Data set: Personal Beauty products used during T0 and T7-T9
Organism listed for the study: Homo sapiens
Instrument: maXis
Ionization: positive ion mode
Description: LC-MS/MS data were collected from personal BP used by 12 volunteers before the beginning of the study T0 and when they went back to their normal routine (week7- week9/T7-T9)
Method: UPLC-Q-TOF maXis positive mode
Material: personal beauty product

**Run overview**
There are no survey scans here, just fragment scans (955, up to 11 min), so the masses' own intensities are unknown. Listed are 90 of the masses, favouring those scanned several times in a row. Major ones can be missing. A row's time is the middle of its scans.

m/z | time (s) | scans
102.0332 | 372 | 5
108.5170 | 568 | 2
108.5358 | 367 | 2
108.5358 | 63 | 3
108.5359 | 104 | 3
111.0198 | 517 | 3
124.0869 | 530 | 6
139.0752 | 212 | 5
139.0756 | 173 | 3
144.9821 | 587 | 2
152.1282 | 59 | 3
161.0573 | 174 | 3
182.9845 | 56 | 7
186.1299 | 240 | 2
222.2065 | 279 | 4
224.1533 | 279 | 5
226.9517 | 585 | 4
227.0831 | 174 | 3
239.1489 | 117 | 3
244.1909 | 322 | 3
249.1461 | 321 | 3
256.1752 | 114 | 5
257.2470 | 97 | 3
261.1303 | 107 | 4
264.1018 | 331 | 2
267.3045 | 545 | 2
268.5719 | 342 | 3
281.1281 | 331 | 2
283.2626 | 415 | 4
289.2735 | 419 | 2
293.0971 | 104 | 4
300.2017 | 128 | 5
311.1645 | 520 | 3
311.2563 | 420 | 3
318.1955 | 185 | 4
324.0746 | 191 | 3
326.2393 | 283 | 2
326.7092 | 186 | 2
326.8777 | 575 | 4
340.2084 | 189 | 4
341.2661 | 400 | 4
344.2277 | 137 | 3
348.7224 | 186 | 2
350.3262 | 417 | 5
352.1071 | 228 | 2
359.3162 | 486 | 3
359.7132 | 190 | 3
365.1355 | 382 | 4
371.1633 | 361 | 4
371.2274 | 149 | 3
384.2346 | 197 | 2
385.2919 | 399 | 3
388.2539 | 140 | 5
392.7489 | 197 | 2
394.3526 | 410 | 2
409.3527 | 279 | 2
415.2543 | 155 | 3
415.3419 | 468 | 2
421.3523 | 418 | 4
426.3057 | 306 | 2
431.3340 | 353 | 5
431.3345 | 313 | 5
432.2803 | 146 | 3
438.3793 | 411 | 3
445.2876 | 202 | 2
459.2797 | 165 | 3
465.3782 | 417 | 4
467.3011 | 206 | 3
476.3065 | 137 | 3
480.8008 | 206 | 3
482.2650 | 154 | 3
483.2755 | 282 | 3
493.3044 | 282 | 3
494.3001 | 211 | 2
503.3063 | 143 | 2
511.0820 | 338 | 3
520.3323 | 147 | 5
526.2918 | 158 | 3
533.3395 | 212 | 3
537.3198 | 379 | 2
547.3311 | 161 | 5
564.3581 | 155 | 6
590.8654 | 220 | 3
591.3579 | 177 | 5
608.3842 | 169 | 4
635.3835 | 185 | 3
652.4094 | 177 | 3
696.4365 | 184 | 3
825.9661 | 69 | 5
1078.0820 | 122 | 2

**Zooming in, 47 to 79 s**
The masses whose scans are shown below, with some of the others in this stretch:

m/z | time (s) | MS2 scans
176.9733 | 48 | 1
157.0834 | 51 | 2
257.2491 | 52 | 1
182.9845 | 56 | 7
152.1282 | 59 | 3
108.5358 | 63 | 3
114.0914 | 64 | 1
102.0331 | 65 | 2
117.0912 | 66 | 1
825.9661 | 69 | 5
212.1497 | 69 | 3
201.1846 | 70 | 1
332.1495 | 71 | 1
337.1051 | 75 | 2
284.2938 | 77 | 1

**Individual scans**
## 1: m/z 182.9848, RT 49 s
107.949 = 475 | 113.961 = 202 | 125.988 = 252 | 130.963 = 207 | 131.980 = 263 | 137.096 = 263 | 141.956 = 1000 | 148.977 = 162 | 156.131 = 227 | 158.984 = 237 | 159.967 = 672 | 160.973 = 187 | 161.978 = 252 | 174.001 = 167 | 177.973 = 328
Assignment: Reads as inorganic or metal-containing ion. This scan alone may not settle the call. (p = 0.78)

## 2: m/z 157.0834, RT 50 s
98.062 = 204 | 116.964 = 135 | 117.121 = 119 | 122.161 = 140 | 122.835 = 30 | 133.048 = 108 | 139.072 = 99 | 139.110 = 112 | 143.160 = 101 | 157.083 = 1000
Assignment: Ion formula C6H14NaO3+; adduct and structure open. Another ion of the same compound would help confirm this.

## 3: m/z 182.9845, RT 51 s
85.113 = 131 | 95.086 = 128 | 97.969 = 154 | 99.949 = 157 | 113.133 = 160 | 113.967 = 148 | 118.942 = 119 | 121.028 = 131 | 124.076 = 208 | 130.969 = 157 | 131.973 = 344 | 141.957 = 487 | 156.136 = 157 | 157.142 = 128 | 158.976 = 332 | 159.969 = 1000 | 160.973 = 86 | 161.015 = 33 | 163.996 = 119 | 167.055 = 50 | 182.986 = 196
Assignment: Reads as inorganic or metal-containing ion. This scan alone may not settle the call. (p = 0.77)

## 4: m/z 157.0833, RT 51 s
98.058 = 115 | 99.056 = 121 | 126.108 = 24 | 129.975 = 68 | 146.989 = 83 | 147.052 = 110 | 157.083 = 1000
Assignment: Tentative composition C6H14NaO3+. Another ion of the same compound would help confirm this.

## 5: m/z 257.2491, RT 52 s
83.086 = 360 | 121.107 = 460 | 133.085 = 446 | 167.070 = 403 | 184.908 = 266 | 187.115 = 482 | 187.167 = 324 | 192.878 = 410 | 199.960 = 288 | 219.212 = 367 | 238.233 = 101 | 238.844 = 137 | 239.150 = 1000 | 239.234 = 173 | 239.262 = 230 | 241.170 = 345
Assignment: Tentative composition C16H33O2+. This scan alone may not settle the call. Much of the strong signal is not assigned to this ion.

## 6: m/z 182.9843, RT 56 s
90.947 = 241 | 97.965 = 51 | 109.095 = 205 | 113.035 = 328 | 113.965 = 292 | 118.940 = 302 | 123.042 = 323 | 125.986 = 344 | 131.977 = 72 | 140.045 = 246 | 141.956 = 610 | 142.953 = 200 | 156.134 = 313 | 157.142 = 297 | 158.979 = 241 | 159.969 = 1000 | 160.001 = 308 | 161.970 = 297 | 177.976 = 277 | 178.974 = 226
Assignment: Reads as inorganic or metal-containing ion. This scan alone may not settle the call. (p = 0.78)

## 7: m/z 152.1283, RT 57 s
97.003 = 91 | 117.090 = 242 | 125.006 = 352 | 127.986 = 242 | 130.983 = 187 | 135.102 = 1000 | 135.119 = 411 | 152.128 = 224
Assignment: C6H18NO3+; most likely C6H14O3 as [M+NH4]+. No structure assigned. This scan alone may not settle the call. (p = 0.92).
Chance of each structure for C6H14O3 [M+NH4]+:
1,1'-oxydi-2-propanol, CC(O)COCC(C)O, p=0.12
2-(2-Ethoxyethoxy)ethanol, CCOCCOCCO, p=0.09
something else, p=0.79
Fragment ions:
m/z 152.128 C6H18NO3+ (precursor)
m/z 135.102 C6H15O3+
m/z 117.090 C6H13O2+

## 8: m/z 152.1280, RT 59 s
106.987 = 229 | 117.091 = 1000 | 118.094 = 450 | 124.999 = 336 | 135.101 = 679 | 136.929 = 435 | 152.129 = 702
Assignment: C6H18NO3+; most likely C6H14O3 as [M+NH4]+. No structure assigned. This scan alone may not settle the call. (p = 0.92).
Chance of each structure for C6H14O3 [M+NH4]+:
1,1'-oxydi-2-propanol, CC(O)COCC(C)O, p=0.12
2-(2-Ethoxyethoxy)ethanol, CCOCCOCCO, p=0.09
something else, p=0.79
Fragment ions:
m/z 152.129 C6H18NO3+ (precursor)
m/z 135.101 C6H15O3+
m/z 117.091 C6H13O2+

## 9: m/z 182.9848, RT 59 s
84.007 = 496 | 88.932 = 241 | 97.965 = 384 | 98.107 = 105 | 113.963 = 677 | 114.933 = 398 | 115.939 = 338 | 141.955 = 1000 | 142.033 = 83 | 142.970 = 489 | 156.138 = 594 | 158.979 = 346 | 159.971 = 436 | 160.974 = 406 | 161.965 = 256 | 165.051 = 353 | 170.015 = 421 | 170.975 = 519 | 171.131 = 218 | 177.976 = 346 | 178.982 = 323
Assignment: Reads as inorganic or metal-containing ion. This scan alone may not settle the call. (p = 0.78)

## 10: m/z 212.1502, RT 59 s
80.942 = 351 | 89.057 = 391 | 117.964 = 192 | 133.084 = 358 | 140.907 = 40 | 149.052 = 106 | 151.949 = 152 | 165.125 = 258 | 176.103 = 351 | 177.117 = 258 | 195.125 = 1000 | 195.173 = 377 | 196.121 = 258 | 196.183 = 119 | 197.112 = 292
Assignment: Tentative composition C8H22NO5+. Another ion of the same compound would help confirm this. Much of the strong signal is not assigned to this ion.

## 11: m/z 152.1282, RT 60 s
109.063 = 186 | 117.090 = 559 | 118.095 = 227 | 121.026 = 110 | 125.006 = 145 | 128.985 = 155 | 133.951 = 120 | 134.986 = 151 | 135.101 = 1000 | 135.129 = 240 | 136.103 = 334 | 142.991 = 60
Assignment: Ion formula C6H18NO3+; adduct and structure open. This scan alone may not settle the call.

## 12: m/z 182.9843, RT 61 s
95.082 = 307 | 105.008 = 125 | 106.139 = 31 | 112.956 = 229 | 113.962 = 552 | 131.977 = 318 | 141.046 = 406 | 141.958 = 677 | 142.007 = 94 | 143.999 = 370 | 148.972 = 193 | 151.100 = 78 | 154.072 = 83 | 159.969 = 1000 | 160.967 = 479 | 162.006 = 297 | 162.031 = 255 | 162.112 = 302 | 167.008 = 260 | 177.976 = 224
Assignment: Reads as inorganic or metal-containing ion. This scan alone may not settle the call. (p = 0.78)

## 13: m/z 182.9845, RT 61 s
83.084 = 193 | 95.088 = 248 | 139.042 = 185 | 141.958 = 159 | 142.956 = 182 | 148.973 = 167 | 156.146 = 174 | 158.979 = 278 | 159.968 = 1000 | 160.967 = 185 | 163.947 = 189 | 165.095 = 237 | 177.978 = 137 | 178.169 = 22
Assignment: Reads as inorganic or metal-containing ion. This scan alone may not settle the call. (p = 0.77)

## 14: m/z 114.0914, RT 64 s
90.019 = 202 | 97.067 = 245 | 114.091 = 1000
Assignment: Ion formula C6H12NO+; adduct and structure open. This scan alone may not settle the call.

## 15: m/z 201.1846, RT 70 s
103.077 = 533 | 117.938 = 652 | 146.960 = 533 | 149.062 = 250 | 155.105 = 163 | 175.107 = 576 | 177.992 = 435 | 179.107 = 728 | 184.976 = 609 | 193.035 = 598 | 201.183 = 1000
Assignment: Tentative composition C12H25O2+. This scan alone may not settle the call. Much of the strong signal is not assigned to this ion.

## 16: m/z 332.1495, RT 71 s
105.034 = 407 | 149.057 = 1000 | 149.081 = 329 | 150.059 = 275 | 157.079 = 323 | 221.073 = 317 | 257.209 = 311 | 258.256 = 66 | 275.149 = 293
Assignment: Tentative composition C18H22NO5+. Much of the strong signal is not assigned to this ion.

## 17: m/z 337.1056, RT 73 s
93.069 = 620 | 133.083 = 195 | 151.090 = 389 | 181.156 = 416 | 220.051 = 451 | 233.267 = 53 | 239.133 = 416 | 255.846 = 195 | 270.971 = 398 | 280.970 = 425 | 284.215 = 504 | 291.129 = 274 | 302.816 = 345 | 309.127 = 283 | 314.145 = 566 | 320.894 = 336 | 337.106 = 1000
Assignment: Ion formula C18H18NaO5+; adduct and structure open. Another ion of the same compound would help confirm this. Much of the strong signal is not assigned to this ion.

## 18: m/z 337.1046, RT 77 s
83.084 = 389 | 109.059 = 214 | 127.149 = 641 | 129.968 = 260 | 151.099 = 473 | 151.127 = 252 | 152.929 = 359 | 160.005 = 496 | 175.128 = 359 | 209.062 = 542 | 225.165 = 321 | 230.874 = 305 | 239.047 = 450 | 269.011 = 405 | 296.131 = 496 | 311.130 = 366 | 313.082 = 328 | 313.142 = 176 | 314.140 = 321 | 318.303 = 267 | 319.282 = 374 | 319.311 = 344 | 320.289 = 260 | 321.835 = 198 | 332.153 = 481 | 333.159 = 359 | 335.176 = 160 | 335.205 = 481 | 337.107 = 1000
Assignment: Tentative composition C18H18NaO5+. Another ion of the same compound would help confirm this. Much of the strong signal is not assigned to this ion.

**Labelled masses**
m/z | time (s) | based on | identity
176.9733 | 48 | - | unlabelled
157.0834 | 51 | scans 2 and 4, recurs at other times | probably C6H14NaO3+ (perhaps background, or a peak's tail)
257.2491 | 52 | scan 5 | tentatively C16H33O2+ (the spectrum may be mixed)
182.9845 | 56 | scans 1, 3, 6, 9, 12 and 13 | probably an inorganic or metal-containing ion
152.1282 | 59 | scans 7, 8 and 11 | probably C6H14O3 [M+NH4]+
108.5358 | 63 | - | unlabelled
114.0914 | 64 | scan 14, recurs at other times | probably C6H12NO+ (perhaps background, or a peak's tail)
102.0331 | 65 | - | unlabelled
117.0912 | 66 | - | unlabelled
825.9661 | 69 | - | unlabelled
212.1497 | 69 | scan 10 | tentatively C8H22NO5+ (the spectrum may be mixed)
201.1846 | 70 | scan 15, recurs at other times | tentatively C12H25O2+ (the spectrum may be mixed) (perhaps background, or a peak's tail)
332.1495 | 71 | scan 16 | tentatively C18H22NO5+ (the spectrum may be mixed)
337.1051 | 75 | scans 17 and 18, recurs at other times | probably C18H18NaO5+ (the spectrum may be mixed) (perhaps background, or a peak's tail)
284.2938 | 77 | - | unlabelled